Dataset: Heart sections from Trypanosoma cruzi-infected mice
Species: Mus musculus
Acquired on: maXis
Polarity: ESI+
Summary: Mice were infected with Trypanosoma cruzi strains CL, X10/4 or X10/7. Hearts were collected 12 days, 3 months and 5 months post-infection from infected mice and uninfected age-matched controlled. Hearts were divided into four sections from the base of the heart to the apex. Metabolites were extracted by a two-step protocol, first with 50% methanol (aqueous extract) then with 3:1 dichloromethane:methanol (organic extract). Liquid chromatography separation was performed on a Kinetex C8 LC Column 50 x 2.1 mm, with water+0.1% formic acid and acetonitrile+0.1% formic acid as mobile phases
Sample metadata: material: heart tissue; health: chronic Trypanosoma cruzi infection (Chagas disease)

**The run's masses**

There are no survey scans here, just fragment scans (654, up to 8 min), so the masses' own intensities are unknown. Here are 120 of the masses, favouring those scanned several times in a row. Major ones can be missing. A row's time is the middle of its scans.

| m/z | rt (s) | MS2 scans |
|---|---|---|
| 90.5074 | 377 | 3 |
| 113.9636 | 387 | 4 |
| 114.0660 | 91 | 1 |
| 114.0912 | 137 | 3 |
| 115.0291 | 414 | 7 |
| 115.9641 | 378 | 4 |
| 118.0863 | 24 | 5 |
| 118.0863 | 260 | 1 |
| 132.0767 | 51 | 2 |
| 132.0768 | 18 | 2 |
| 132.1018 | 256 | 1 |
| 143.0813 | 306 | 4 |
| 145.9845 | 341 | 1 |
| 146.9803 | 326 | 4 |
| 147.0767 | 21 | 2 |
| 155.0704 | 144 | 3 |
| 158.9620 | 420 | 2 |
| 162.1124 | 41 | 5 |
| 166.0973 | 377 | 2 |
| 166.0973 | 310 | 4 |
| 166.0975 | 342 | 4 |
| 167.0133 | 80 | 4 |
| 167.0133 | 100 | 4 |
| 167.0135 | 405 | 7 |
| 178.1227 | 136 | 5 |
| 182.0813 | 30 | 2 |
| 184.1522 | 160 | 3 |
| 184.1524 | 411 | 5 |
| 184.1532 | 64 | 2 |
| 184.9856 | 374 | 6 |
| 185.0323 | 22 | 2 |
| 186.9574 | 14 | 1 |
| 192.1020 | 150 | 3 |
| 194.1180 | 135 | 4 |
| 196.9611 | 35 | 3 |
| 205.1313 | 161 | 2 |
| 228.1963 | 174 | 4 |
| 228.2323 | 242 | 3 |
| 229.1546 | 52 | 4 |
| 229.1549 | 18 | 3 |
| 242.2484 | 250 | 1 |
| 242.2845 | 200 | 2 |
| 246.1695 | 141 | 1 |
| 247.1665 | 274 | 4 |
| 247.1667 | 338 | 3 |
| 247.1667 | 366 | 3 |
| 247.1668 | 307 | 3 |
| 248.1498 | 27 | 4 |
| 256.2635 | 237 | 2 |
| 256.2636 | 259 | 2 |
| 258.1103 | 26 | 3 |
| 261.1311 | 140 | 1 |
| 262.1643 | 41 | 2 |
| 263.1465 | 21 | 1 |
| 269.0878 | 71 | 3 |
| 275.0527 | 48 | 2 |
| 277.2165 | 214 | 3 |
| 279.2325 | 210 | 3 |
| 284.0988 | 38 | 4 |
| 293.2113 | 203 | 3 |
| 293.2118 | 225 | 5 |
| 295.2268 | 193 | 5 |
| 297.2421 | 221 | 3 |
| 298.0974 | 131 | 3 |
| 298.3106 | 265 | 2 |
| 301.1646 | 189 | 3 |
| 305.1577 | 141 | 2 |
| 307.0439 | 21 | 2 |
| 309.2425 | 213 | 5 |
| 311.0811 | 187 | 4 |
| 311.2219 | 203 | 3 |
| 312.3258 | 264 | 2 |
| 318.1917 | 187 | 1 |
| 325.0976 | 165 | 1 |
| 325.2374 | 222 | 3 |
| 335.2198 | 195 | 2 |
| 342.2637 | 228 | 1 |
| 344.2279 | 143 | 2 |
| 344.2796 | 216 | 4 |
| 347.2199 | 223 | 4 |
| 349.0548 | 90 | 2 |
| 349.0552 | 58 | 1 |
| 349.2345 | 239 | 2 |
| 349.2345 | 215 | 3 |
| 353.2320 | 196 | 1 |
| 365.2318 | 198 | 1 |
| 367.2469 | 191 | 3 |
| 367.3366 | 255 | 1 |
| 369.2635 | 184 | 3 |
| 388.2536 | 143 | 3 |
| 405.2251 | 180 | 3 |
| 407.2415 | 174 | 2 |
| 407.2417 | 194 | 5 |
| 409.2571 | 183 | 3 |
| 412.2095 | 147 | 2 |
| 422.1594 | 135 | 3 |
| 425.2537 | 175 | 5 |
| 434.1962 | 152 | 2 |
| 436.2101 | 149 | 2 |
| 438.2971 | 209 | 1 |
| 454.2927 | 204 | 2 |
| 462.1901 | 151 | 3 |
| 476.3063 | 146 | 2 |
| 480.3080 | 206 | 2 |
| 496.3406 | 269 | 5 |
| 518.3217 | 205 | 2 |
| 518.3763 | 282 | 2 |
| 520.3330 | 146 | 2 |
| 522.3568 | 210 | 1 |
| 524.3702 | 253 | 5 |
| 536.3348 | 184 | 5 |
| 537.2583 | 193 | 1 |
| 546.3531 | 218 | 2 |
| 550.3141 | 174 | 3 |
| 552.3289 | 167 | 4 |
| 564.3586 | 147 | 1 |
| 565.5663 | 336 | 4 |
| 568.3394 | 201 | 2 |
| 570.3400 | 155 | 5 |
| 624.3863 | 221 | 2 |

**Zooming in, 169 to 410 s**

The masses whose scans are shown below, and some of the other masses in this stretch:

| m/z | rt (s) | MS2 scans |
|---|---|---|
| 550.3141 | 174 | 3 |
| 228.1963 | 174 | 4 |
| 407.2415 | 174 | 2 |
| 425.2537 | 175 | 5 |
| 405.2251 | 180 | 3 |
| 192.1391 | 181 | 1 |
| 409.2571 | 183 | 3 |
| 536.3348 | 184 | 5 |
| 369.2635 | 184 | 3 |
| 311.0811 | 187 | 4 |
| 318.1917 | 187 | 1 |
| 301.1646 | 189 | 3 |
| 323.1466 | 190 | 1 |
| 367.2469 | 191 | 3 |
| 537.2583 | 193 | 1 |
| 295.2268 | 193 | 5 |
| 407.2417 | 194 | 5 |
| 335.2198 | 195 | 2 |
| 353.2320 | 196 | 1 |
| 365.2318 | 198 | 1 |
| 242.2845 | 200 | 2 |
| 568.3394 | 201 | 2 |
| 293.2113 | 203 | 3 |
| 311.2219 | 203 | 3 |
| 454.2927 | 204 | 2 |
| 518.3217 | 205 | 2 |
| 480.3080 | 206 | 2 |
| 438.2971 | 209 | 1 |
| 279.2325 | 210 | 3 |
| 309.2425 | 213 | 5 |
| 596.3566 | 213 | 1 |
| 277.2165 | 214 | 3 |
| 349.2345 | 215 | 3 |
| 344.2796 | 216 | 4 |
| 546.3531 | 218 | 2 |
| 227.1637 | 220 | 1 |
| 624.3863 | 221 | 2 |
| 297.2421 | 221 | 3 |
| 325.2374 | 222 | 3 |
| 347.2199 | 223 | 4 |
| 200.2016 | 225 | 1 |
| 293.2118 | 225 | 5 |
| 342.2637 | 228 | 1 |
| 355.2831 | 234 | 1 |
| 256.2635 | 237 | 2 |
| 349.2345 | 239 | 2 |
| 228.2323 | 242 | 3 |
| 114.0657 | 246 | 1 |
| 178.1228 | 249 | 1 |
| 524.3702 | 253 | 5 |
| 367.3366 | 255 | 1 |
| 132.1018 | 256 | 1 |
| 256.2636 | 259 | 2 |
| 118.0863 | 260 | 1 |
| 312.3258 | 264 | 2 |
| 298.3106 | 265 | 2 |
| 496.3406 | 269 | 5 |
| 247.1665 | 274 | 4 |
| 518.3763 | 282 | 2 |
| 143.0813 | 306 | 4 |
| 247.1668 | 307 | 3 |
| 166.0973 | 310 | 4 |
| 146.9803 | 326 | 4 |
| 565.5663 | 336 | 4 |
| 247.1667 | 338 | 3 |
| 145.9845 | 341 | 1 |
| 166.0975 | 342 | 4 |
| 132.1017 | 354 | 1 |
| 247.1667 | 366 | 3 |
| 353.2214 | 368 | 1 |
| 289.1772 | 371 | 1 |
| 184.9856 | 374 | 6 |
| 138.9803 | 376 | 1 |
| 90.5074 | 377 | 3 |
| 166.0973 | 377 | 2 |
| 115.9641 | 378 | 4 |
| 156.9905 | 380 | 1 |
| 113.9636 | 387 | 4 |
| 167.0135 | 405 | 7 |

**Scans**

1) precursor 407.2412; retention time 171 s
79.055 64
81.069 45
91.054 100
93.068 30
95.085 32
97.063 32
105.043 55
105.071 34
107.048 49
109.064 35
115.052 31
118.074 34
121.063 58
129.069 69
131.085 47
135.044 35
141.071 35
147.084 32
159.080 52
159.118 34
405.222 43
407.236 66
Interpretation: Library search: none. Formula: undetermined. By mass alone: 131.085 C10H11+, 129.069 C10H9+, 105.071 C8H9+, 91.054 C7H7+, 79.055 C6H7+.

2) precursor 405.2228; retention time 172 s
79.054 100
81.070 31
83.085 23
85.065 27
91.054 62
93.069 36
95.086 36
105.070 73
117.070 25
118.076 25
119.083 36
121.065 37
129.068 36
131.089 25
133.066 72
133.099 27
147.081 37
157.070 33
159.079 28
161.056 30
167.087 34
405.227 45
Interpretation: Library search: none. Formula: undetermined. By mass alone: 121.065 C8H9O+, 117.070 C9H9+, 105.070 C8H9+, 95.086 C7H11+, 91.054 C7H7+, 85.065 C5H9O+, 81.070 C6H9+, 79.054 C6H7+.

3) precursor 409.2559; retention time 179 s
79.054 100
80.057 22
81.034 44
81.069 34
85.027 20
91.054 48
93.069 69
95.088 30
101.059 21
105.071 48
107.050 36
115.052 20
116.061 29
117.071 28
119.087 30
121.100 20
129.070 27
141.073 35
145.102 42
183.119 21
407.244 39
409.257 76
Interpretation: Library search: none. Formula: undetermined. By mass alone: 145.102 C11H13+, 129.070 C10H9+, 107.050 C7H7O+, 91.054 C7H7+, 81.034 C5H5O+, 79.054 C6H7+.

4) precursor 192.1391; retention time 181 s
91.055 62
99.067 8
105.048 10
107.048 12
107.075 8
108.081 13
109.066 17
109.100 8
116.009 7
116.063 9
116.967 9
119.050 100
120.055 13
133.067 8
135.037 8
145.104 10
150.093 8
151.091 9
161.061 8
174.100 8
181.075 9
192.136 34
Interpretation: Composition C12H18NO+; not identified further. This scan alone may not settle the call.

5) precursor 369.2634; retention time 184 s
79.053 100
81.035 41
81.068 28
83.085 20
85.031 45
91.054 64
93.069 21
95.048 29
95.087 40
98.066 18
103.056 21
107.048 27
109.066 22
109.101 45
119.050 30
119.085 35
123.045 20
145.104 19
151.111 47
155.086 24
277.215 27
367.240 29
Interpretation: Tentative composition C21H37O5+.

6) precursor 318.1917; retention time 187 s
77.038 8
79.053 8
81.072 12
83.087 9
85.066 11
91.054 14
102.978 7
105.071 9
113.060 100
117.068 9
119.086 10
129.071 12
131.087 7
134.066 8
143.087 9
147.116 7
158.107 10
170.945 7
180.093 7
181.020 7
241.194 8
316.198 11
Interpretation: Tentative composition C15H28NO6+. (p = 0.53).
Peak assignments:
- 77.038 = C6H5+
- 79.053 = C6H7+
- 85.066 = C5H9O+
- 91.054 = C7H7+
- 113.060 = C6H9O2+
- 119.086 = C9H11+
- 129.071 = C10H9+
- 147.116 = C11H15+

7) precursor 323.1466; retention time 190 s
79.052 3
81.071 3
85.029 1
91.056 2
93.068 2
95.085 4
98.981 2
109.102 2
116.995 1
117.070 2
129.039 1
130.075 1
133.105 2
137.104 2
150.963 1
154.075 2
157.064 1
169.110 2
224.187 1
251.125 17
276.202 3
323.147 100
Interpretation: Tentative composition C15H24NaO6+. (p = 0.89).
Peak assignments:
- 85.029 = C4H5O2+
- 95.085 = C7H11+
- 117.070 = C9H9+
- 150.963 = C4NaO5+ (C11H24O lost)
- 157.064 = C11H9O+
- 251.125 = C12H20NaO4+ (C3H4O2 lost)
- 323.147 = C15H24NaO6+ (precursor)

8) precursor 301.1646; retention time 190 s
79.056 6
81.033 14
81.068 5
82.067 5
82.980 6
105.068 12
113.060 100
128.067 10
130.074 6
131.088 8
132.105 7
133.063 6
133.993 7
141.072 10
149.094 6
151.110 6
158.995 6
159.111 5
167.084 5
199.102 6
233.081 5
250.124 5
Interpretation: Ion C15H25O6+, likely [M+H]+ of C15H24O6; structure open. (p = 0.77).
Peak assignments:
- 81.033 = C5H5O+
- 113.060 = C6H9O2+ (C9H16O4 lost)
Structure candidates for C15H24O6 [M+H]+, most likely first:
- 2-[2-(2-prop-2-enoyloxypropoxy)propoxy]propyl prop-2-enoate, C=CC(=O)OCC(C)OCC(C)OCC(C)OC(=O)C=C (32%)
- C=CC(=O)OC(C)COCC(C)OCC(C)OC(=O)C=C (3%)
- other (65%)

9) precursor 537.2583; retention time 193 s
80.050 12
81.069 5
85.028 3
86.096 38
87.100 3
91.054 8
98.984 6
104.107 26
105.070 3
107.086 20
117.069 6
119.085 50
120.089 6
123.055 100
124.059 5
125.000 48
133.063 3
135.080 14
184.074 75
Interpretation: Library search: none. Formula: undetermined. By mass alone: 123.055 C6H7N2O+, 119.085 C9H11+, 107.086 C8H11+, 104.107 C5H14NO+, 91.054 C7H7+, 86.096 C5H12N+, 80.050 C5H6N+.

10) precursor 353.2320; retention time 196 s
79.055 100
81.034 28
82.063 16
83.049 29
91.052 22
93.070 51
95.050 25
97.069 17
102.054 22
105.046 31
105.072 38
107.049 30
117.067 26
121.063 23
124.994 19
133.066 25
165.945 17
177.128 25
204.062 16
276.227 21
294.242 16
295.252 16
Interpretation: Composition C20H33O5+; not identified further. Some main peaks are unassigned, so the spectrum may be mixed.

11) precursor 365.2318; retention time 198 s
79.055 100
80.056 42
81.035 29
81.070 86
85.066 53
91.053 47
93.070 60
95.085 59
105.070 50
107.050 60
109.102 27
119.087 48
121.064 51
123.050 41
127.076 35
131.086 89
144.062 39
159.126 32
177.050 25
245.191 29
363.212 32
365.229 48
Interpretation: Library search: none. Formula: undetermined. By mass alone: 131.086 C10H11+, 127.076 C7H11O2+, 105.070 C8H9+, 93.070 C7H9+, 81.070 C6H9+.

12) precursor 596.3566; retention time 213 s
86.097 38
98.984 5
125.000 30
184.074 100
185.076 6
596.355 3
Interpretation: Probably PC 20:1;O2, C28H54NO10P, as [M+H]+. (p = 0.77).
Peak assignments:
- 86.097 = C5H12N+
- 98.984 = H4O4P+
- 125.000 = C2H6O4P+
- 184.074 = C5H15NO4P+
- 596.355 = C28H55NO10P+ (precursor)

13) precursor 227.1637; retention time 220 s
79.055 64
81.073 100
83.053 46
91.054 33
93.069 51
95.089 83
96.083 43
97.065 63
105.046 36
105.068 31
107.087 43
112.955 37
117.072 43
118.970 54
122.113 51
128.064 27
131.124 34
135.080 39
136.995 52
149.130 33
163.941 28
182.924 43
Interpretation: Composition C13H23O3+; not identified further. This scan alone may not settle the call. Some main peaks are unassigned, so the spectrum may be mixed.

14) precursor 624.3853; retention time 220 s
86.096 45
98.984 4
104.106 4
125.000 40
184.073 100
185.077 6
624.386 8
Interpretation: Tentatively the lipid PC 22:1;O2 (C30H58NO10P, [M+H]+). (p = 0.94).
Peak assignments:
- 86.096 = C5H12N+
- 98.984 = H4O4P+
- 125.000 = C2H6O4P+
- 184.073 = C5H15NO4P+
- 624.386 = C30H59NO10P+ (precursor)

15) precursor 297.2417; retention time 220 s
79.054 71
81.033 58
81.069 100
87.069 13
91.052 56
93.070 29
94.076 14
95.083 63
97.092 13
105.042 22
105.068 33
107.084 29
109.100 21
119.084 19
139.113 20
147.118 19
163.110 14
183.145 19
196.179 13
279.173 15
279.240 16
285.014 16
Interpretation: Tentative composition C18H33O3+. Some main peaks are unassigned, so the spectrum may be mixed.

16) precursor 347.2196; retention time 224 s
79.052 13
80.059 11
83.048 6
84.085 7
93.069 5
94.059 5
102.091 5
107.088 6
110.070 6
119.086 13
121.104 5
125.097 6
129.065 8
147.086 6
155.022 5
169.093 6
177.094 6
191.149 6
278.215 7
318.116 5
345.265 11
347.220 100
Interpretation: Tentative composition C19H32NaO4+. This ion alone may not settle the call.

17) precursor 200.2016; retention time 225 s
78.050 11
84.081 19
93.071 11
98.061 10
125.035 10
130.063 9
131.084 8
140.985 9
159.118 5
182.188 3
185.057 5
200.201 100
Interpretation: Tentative composition C12H26NO+. This scan alone may not settle the call.

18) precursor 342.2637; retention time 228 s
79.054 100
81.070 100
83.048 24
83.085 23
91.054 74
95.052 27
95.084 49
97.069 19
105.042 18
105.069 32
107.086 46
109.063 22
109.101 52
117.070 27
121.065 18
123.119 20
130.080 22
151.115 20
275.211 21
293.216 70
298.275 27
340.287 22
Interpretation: Composition C19H36NO4+; not identified further.

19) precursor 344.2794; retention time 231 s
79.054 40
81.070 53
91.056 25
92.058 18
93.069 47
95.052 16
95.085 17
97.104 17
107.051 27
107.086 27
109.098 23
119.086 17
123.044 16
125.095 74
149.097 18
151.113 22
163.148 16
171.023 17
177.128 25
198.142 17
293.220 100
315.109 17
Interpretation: Composition C19H38NO4+; not identified further. Some main peaks are unassigned, so the spectrum may be mixed.

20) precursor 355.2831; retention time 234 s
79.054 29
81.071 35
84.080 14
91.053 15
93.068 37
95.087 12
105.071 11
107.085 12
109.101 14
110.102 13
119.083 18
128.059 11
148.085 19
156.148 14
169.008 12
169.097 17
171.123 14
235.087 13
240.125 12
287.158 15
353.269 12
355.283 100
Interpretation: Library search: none. Formula: undetermined. By mass alone: 109.101 C8H13+, 79.054 C6H7+.

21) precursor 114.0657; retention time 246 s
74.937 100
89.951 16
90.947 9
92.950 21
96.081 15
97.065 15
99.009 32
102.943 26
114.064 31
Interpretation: Tentative composition C4H8N3O+. This ion alone may not settle the call. Some main peaks are unassigned, so the spectrum may be mixed.

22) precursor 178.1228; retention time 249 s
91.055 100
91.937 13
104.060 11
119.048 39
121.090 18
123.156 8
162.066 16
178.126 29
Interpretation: Tentative composition C11H16NO+. This scan alone may not settle the call. (p = 0.79).
Peak assignments:
- 91.055 = C7H7+ (C4H9NO lost)
- 119.048 = C8H7O+ (C3H9N lost)

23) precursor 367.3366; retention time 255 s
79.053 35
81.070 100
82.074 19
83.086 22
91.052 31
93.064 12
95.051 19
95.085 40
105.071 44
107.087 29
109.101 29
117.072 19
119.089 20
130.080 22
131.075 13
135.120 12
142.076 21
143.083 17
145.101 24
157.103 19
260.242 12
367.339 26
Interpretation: Composition C27H43+; not identified further. This scan alone may not settle the call.

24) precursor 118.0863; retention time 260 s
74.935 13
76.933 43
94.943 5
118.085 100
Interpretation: Tentative composition C5H12NO2+.

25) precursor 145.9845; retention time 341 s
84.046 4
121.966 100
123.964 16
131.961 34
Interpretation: Reads as inorganic or metal-containing ion. (p = 0.80)

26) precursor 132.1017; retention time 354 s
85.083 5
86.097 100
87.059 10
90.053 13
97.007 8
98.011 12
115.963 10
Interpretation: Ion C6H14NO2+, likely [M+H]+ of C6H13NO2; structure open. This scan alone may not settle the call. (p = 0.91).
Peak assignments:
- 86.097 = C5H12N+ (CH2O2 lost)
Structure candidates for C6H13NO2 [M+H]+, most likely first:
- Leucine, CC(C)CC(N)C(=O)O (42%)
- Isoleucine, CCC(C)C(N)C(=O)O (5%)
- other (53%)

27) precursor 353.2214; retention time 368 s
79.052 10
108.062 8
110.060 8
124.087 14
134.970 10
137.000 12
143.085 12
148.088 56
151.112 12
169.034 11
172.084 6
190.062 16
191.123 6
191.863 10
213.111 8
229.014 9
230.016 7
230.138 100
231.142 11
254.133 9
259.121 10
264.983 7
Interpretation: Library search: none. Formula: undetermined. By mass alone: 151.112 C10H15O+, 124.087 C6H10N3+, 110.060 C6H8NO+.

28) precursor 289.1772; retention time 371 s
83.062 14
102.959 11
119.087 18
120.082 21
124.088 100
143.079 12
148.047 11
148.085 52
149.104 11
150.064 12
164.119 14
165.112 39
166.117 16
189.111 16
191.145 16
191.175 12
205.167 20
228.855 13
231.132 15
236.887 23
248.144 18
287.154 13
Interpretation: Tentative composition C14H21N6O+. This scan alone may not settle the call. Some main peaks are unassigned, so the spectrum may be mixed.

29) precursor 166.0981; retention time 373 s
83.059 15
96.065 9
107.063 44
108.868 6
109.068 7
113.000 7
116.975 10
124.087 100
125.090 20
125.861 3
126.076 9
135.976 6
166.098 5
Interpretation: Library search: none. Formula: undetermined. Precursor loses C2H2O to 124.087. By mass alone: 124.087 C6H10N3+.

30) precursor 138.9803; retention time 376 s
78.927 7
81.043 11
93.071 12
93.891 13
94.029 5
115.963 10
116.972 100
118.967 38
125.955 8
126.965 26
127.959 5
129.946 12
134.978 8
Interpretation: Reads as inorganic or metal-containing ion. (p = 0.80)

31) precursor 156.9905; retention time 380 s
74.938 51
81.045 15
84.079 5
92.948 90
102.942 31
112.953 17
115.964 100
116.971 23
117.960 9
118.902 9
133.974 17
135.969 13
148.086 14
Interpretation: Reads as inorganic or metal-containing ion. (p = 0.80)

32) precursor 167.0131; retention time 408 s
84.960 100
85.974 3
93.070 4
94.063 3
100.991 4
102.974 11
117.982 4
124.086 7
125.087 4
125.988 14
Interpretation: Probably not a sample metabolite as such: calcium adduct ion, CaC5H7N2O2+. (p = 0.89)

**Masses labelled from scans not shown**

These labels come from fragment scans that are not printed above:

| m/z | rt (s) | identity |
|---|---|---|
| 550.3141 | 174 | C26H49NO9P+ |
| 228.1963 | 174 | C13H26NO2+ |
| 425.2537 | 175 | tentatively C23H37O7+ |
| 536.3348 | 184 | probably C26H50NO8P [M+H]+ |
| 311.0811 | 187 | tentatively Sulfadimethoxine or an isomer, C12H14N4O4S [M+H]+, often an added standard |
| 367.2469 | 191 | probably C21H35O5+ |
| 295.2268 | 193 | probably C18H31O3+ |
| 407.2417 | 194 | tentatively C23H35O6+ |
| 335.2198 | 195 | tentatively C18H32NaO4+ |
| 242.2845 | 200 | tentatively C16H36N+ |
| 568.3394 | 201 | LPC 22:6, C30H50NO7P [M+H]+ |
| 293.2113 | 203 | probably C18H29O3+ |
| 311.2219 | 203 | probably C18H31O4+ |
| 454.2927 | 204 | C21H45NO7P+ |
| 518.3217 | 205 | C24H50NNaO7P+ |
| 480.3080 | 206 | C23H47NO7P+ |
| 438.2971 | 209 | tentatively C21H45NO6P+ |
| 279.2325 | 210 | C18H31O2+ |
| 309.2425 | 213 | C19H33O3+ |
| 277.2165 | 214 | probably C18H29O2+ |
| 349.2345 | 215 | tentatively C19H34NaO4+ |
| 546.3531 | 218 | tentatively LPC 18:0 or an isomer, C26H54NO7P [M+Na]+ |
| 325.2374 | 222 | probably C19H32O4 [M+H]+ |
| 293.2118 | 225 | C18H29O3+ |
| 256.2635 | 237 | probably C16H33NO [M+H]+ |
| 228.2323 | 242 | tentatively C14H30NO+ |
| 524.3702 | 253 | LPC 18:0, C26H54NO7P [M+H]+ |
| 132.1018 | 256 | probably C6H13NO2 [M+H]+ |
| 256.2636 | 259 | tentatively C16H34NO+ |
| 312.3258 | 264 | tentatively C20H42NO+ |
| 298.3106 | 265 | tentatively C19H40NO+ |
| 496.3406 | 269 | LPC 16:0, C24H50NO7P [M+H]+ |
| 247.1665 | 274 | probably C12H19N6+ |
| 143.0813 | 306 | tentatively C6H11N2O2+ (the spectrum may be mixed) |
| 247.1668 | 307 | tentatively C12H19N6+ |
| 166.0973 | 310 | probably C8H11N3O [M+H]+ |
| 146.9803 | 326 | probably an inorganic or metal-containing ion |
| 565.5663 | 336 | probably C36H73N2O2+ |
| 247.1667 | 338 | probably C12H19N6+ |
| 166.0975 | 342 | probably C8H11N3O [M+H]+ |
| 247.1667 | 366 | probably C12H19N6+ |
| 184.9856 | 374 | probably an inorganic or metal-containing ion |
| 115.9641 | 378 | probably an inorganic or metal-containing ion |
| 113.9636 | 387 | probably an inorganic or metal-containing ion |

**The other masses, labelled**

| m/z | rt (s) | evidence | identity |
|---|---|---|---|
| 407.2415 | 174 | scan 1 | unassigned |
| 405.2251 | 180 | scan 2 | unassigned |
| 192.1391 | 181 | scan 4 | probably C12H18NO+ |
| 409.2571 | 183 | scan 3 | unassigned |
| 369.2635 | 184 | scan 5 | tentatively C21H37O5+ |
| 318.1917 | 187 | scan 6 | tentatively C15H28NO6+ |
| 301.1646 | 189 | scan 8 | probably C15H24O6 [M+H]+ |
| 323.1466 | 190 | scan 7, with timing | probably [M+Na]+ of the molecule that gives 301.1646 (C15H24O6) |
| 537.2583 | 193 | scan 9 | unassigned |
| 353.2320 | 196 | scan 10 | probably C20H33O5+ (the spectrum may be mixed) |
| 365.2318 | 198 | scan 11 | unassigned |
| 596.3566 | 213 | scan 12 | likely PC 20:1;O2, C28H54NO10P [M+H]+ |
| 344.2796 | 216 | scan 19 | probably C19H38NO4+ (the spectrum may be mixed) |
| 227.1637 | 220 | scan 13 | probably C13H23O3+ (the spectrum may be mixed) |
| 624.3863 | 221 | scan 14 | tentatively PC 22:1;O2, C30H58NO10P [M+H]+ |
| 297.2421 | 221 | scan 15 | tentatively C18H33O3+ (the spectrum may be mixed) |
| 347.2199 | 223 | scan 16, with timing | probably [M+Na]+ of the molecule that gives 325.2374 (C19H32O4) |
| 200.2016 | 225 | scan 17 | tentatively C12H26NO+ |
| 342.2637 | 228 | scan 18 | probably C19H36NO4+ |
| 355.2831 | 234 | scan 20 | unassigned |
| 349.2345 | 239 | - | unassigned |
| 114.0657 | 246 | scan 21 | tentatively C4H8N3O+ (the spectrum may be mixed) |
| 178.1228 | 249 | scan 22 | tentatively C11H16NO+ |
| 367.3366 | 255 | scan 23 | probably C27H43+ |
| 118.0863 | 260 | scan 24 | tentatively C5H12NO2+ |
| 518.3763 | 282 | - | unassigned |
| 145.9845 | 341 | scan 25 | probably an inorganic or metal-containing ion |
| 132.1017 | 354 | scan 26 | probably C6H13NO2 [M+H]+ |
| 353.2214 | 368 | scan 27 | unassigned |
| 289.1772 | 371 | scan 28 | tentatively C14H21N6O+ (the spectrum may be mixed) |
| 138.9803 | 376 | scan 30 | probably an inorganic or metal-containing ion |
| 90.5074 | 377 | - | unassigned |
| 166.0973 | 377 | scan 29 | unassigned |
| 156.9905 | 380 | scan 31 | probably an inorganic or metal-containing ion |
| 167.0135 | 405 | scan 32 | probably a calcium adduct ion |

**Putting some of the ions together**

- At 189 s, 2 masses probably come from one molecule, C15H24O6: 301.1646 [M+H]+ and 323.1466 [M+Na]+.
- At 222 s, 2 masses probably come from one molecule, C19H32O4: 325.2374 [M+H]+ and 347.2199 [M+Na]+.